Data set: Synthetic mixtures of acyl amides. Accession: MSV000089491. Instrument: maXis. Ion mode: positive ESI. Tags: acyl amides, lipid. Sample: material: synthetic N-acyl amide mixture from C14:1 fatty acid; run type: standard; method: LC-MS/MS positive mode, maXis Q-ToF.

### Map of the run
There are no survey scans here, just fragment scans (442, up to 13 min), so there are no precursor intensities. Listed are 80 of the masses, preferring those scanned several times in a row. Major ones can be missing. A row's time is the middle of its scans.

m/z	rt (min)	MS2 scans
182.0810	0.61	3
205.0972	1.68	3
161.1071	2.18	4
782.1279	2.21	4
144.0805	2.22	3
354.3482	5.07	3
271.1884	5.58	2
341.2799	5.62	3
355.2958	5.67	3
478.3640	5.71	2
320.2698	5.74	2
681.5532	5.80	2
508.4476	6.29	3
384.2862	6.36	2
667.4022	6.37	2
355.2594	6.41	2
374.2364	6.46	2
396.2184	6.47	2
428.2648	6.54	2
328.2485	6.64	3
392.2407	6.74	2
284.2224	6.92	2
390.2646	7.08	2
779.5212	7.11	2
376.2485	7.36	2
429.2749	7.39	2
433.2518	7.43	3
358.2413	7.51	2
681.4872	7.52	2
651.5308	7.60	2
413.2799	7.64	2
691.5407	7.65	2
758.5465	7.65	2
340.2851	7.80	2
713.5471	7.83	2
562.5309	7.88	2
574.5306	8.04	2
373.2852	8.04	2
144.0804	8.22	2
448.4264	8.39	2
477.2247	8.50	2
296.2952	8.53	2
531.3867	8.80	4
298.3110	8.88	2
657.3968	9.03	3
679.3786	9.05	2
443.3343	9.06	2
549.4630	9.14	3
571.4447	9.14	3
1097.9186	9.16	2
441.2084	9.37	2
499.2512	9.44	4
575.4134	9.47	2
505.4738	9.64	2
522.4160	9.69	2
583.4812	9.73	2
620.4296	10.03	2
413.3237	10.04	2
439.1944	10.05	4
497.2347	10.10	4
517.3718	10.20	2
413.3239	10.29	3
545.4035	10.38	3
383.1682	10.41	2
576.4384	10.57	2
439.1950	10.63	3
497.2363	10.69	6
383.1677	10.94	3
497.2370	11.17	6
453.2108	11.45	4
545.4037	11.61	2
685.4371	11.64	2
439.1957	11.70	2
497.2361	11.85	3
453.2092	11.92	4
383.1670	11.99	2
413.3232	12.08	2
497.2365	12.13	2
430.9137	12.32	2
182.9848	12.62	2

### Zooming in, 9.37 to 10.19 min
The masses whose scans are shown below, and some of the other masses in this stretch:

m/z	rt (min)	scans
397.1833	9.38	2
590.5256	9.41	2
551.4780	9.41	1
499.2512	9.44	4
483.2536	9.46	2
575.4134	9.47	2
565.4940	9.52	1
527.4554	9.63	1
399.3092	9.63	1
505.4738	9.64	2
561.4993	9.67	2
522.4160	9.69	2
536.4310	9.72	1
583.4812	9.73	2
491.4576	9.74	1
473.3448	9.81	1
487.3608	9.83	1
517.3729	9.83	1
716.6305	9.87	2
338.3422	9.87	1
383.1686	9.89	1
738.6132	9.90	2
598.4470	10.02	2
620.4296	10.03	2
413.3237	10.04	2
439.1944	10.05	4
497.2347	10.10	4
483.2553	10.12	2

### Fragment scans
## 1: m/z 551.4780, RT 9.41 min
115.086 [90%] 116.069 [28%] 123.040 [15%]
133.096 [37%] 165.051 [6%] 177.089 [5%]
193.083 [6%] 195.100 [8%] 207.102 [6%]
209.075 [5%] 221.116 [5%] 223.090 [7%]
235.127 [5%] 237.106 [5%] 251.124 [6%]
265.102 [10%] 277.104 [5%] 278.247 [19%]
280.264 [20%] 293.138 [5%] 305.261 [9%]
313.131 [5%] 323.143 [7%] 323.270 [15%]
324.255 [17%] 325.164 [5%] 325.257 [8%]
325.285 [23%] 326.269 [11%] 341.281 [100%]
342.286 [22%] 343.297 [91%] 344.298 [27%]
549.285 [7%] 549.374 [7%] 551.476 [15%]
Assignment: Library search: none. Formula candidates: C33H63N2O4+, score 0.37. Low-mass fragments fit 133.096 C5H13N2O2+, 115.086 C5H11N2O+.

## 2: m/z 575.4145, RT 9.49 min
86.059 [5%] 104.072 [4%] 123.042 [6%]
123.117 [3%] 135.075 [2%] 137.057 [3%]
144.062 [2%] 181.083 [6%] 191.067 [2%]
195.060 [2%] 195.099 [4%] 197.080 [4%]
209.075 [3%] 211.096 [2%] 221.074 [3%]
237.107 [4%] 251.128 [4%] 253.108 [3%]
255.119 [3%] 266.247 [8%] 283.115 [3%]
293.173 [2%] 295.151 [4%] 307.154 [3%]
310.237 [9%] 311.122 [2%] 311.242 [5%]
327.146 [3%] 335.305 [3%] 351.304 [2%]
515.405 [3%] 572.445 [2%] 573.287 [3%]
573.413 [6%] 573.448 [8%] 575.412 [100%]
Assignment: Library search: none. No confident formula. Low-mass fragments fit 123.117 C9H15+, 86.059 C4H8NO+.

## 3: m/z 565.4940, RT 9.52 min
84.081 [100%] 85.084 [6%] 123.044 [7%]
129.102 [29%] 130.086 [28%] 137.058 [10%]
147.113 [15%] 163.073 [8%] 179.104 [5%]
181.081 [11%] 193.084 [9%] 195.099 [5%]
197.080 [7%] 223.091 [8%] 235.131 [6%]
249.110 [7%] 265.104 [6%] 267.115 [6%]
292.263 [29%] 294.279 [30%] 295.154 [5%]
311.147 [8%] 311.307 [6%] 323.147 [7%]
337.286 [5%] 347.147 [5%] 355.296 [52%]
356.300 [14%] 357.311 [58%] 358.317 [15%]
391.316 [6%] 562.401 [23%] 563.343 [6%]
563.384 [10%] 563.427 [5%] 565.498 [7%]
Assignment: Ion formula probably C34H65N2O4+. Estimated probability 0.68.
Fragment ions: m/z 565.498 C34H65N2O4+ (precursor); m/z 357.311 C20H41N2O3+; m/z 355.296 C20H39N2O3+; m/z 294.279 C19H36NO+; m/z 292.263 C19H34NO+; m/z 235.131 C14H19O3+; m/z 197.080 C10H13O4+; m/z 147.113 C6H15N2O2+; m/z 130.086 C6H12NO2+; m/z 129.102 C6H13N2O+; m/z 84.081 C5H10N+

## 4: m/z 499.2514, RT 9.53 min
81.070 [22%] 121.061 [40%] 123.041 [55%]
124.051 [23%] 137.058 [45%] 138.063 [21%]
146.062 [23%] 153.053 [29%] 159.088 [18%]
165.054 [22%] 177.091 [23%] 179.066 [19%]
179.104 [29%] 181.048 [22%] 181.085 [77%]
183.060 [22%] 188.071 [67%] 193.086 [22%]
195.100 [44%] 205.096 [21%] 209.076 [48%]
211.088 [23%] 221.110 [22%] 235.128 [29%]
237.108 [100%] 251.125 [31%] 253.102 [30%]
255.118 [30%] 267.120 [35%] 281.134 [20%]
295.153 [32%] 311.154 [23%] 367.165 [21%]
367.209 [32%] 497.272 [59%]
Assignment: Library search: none. No confident formula. Precursor loses C5H8O4 to 367.209. Low-mass fragments fit 81.070 C6H9+.

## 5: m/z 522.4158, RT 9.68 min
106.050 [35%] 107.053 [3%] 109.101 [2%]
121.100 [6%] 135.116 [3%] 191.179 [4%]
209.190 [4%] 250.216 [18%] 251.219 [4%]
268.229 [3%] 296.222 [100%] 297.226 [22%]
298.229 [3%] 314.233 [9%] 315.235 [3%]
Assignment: Ion C31H56NO5+, likely [M+H]+ of C31H55NO5; structure open. Estimated probability 0.92.
Fragment ions: m/z 314.233 C17H32NO4+; m/z 296.222 C17H30NO3+; m/z 250.216 C16H28NO+; m/z 121.100 C9H13+; m/z 106.050 C3H8NO3+
Candidates for C31H55NO5 [M+H]+, with the chance of each: CCCCC=CCCCCCCCC(=O)OC(C=CCCCCC)CCCCCCC(=O)NCC(=O)O: 0.45; CCCCC=CCCCCCCCC(=O)N(C(=O)CCCCCCCC=CCCCC)C(CO)C(=O)O (in silico): 0.06; other: 0.49

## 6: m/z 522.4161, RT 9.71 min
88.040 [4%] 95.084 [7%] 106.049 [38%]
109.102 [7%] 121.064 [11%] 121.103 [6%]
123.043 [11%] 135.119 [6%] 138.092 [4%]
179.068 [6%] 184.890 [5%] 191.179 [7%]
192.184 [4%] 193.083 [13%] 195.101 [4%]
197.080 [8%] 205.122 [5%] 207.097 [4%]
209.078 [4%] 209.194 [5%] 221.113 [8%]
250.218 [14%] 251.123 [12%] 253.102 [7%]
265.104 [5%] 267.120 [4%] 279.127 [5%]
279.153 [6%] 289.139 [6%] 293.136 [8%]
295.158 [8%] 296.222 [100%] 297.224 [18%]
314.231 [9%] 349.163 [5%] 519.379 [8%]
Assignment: Ion C31H56NO5+, likely [M+H]+ of C31H55NO5; structure open. Estimated probability 0.89. Class: Carboxylic acids and derivatives.
Fragment ions: m/z 314.231 C17H32NO4+; m/z 296.222 C17H30NO3+; m/z 205.122 C13H17O2+; m/z 197.080 C10H13O4+; m/z 195.101 C11H15O3+; m/z 191.179 C14H23+; m/z 121.064 C8H9O+; m/z 106.049 C3H8NO3+; m/z 88.040 C3H6NO2+
Candidates for C31H55NO5 [M+H]+, with the chance of each: CCCCC=CCCCCCCCC(=O)OC(C=CCCCCC)CCCCCCC(=O)NCC(=O)O: 0.45; CCCCC=CCCCCCCCC(=O)N(C(=O)CCCCCCCC=CCCCC)C(CO)C(=O)O (in silico): 0.06; other: 0.49

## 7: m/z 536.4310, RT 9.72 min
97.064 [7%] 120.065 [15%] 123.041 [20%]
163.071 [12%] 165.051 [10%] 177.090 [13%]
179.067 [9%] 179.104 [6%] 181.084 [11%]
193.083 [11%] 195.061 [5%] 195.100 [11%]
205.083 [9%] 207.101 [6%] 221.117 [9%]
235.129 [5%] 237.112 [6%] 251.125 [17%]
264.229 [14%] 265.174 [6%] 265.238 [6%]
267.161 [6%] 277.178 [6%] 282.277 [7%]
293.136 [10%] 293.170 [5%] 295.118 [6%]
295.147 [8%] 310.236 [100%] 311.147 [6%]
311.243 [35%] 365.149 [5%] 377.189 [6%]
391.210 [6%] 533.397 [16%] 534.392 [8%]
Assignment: Ion formula probably C32H58NO5+. Estimated probability 0.80.
Fragment ions: m/z 310.236 C18H32NO3+; m/z 282.277 C18H36NO+; m/z 277.178 C17H25O3+; m/z 237.112 C13H17O4+; m/z 221.117 C13H17O3+; m/z 207.101 C12H15O3+; m/z 177.090 C11H13O2+; m/z 120.065 C4H10NO3+; m/z 97.064 C6H9O+

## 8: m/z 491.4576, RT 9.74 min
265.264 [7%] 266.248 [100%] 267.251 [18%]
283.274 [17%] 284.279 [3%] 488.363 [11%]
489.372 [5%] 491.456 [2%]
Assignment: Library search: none. Formula candidates: C31H59N2O2+, score 0.53. If right, neutral C31H58N2O2, [M+H]+. Under C31H59N2O2+: fragment formulas: 283.274 C17H35N2O+, 266.248 C17H32NO+, 265.264 C17H33N2+.

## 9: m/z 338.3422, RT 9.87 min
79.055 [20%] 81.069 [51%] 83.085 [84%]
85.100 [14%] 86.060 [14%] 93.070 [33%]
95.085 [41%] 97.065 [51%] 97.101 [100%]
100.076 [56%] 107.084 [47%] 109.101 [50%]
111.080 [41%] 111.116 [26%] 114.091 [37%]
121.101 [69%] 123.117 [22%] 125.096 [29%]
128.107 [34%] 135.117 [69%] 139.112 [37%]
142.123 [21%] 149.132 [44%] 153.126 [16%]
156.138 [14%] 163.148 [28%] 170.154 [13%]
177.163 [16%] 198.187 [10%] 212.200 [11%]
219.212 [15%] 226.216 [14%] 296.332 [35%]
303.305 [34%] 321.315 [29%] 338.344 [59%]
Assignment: [M+H]+ of FA 22:1 amide, C22H43NO; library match, given at the level the spectrum supports.
Fragment ions: m/z 338.344 C22H44NO+ (precursor); m/z 321.315 C22H41O+ (NH3 lost); m/z 303.305 C22H39+ (H2O + NH3 lost); m/z 226.216 C14H28NO+; m/z 212.200 C13H26NO+; m/z 177.163 C13H21+; m/z 170.154 C10H20NO+; m/z 163.148 C12H19+; m/z 156.138 C9H18NO+; m/z 153.126 C10H17O+; m/z 149.132 C11H17+; m/z 142.123 C8H16NO+; m/z 139.112 C9H15O+; m/z 135.117 C10H15+; m/z 128.107 C7H14NO+; m/z 125.096 C8H13O+; m/z 123.117 C9H15+; m/z 121.101 C9H13+; m/z 114.091 C6H12NO+; m/z 111.116 C8H15+; m/z 111.080 C7H11O+; m/z 109.101 C8H13+; m/z 100.076 C5H10NO+; m/z 97.101 C7H13+; m/z 97.065 C6H9O+; m/z 95.085 C7H11+; m/z 93.070 C7H9+; m/z 86.060 C4H8NO+; m/z 85.100 C6H13+; m/z 83.085 C6H11+; m/z 81.069 C6H9+

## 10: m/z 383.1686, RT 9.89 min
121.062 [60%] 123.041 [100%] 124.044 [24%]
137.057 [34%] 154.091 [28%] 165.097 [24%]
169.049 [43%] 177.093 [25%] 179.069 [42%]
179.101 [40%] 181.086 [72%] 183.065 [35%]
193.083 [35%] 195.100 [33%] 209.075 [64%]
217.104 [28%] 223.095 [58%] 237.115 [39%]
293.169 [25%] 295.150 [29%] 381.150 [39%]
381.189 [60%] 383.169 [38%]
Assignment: Ion formula probably C17H28NaO8+. Estimated probability 0.65.
Fragment ions: m/z 383.169 C17H28NaO8+ (precursor); m/z 295.150 C14H24NaO5+ (C3H4O3 lost); m/z 223.095 C12H15O4+; m/z 217.104 C8H18NaO5+; m/z 193.083 C9H14NaO3+; m/z 183.065 C9H11O4+; m/z 181.086 C10H13O3+; m/z 179.069 C10H11O3+; m/z 169.049 C8H9O4+; m/z 137.057 C6H10NaO2+; m/z 121.062 C6H10NaO+

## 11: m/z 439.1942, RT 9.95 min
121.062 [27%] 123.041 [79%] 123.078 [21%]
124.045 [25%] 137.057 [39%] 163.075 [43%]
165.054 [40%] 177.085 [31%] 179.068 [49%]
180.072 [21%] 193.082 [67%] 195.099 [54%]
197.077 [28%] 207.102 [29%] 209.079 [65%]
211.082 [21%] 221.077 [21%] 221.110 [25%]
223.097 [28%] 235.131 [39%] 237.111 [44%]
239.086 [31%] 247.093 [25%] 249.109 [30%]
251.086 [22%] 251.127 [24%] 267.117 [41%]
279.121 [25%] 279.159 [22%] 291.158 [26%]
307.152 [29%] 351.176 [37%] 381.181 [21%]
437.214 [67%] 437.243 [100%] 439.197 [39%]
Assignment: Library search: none. No confident formula. Precursor loses C5H8O4 to 307.152.

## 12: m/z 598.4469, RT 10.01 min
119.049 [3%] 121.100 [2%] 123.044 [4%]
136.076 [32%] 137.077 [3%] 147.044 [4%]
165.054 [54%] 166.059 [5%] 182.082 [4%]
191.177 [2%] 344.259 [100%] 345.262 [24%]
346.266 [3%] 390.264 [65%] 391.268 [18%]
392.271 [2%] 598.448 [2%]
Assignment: Ion formula probably C37H60NO5+. Estimated probability 0.61.
Fragment ions: m/z 598.448 C37H60NO5+ (precursor); m/z 390.264 C23H36NO4+; m/z 344.259 C22H34NO2+; m/z 165.054 C9H9O3+; m/z 147.044 C9H7O2+; m/z 136.076 C8H10NO+

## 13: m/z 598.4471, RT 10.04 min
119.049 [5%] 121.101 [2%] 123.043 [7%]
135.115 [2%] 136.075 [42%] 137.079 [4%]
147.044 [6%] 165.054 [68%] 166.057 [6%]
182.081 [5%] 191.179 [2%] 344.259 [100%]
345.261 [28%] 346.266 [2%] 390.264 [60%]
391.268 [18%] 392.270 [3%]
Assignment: Ion formula probably C37H60NO5+. Estimated probability 0.61.
Fragment ions: m/z 390.264 C23H36NO4+; m/z 344.259 C22H34NO2+; m/z 182.081 C9H12NO3+; m/z 165.054 C9H9O3+; m/z 147.044 C9H7O2+; m/z 136.075 C8H10NO+; m/z 119.049 C8H7O+

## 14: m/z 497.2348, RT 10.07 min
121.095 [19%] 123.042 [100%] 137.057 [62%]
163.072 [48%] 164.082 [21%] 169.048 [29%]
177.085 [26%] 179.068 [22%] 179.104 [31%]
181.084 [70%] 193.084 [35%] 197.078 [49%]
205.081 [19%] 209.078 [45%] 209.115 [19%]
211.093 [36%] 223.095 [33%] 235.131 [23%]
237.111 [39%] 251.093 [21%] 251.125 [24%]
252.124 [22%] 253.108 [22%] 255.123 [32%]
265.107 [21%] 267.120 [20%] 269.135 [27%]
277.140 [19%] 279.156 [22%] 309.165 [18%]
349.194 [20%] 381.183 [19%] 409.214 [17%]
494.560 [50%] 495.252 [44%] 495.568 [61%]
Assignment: Ion formula probably C23H38NaO10+. A better scan would help confirm this. Estimated probability 0.62.
Fragment ions: m/z 309.165 C15H26NaO5+; m/z 279.156 C14H24NaO4+; m/z 277.140 C14H22NaO4+; m/z 269.135 C12H22NaO5+; m/z 267.120 C12H20NaO5+; m/z 265.107 C14H17O5+; m/z 255.123 C13H19O5+; m/z 251.125 C12H20NaO4+; m/z 237.111 C13H17O4+; m/z 235.131 C14H19O3+; m/z 223.095 C12H15O4+; m/z 211.093 C9H16NaO4+; m/z 209.115 C10H18NaO3+; m/z 209.078 C9H14NaO4+; m/z 197.078 C8H14NaO4+; m/z 193.084 C9H14NaO3+; m/z 181.084 C8H14NaO3+; m/z 179.104 C9H16NaO2+; m/z 179.068 C8H12NaO3+; m/z 163.072 C8H12NaO2+; m/z 137.057 C6H10NaO2+

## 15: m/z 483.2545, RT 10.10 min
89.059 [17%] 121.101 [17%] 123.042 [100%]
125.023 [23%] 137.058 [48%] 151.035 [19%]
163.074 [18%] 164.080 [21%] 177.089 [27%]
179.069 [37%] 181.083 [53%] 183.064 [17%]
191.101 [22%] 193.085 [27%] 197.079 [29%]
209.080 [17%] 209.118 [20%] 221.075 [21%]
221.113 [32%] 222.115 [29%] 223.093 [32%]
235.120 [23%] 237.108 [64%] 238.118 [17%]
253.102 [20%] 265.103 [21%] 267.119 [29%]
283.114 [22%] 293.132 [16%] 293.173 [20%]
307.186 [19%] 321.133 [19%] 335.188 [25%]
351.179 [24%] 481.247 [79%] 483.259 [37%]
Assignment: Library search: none. No confident formula. Low-mass fragments fit 125.023 C6H5O3+, 121.101 C9H13+, 89.059 C4H9O2+.

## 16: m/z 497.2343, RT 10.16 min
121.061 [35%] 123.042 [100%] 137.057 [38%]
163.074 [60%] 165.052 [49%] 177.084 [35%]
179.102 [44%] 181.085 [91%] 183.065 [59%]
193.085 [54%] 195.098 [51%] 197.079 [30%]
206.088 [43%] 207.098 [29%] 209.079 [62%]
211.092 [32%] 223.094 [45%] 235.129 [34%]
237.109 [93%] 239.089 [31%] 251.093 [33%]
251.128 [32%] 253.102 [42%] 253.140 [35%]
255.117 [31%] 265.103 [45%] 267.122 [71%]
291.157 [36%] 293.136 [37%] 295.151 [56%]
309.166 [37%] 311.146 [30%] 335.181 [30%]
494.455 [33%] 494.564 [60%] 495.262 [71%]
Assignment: Ion formula probably C23H38NaO10+. Estimated probability 0.65.
Fragment ions: m/z 335.181 C17H28NaO5+; m/z 311.146 C14H24NaO6+; m/z 309.166 C15H26NaO5+; m/z 295.151 C14H24NaO5+; m/z 293.136 C14H22NaO5+; m/z 267.122 C14H19O5+; m/z 265.103 C12H18NaO5+; m/z 255.117 C20H15+; m/z 253.140 C12H22NaO4+; m/z 253.102 C20H13+; m/z 251.128 C14H19O4+; m/z 239.089 C10H16NaO5+; m/z 237.109 C11H18NaO4+; m/z 235.129 C12H20NaO3+; m/z 223.094 C10H16NaO4+; m/z 209.079 C9H14NaO4+; m/z 207.098 C10H16NaO3+; m/z 197.079 C10H13O4+; m/z 195.098 C9H16NaO3+; m/z 193.085 C11H13O3+; m/z 183.065 C9H11O4+; m/z 181.085 C10H13O3+; m/z 165.052 C7H10NaO3+; m/z 137.057 C6H10NaO2+; m/z 121.061 C6H10NaO+

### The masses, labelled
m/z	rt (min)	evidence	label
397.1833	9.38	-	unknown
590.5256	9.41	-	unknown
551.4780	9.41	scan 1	unknown
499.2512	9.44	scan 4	unknown
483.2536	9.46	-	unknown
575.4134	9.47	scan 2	unknown
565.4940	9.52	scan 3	tentatively C34H65N2O4+
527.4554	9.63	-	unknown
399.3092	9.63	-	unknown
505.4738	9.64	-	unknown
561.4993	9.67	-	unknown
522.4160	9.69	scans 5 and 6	probably C31H55NO5 [M+H]+
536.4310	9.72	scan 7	tentatively C32H58NO5+
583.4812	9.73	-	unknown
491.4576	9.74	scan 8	unknown
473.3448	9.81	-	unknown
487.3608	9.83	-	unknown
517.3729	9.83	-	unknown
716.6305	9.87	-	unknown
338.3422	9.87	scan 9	putatively FA 22:1 amide, C22H43NO [M+H]+, usually a lab contaminant
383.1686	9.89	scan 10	tentatively C17H28NaO8+
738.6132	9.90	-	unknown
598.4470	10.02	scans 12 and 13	tentatively C37H60NO5+
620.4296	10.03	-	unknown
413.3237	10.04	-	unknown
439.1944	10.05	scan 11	unknown
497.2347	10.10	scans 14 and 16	tentatively C23H38NaO10+
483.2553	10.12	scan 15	unknown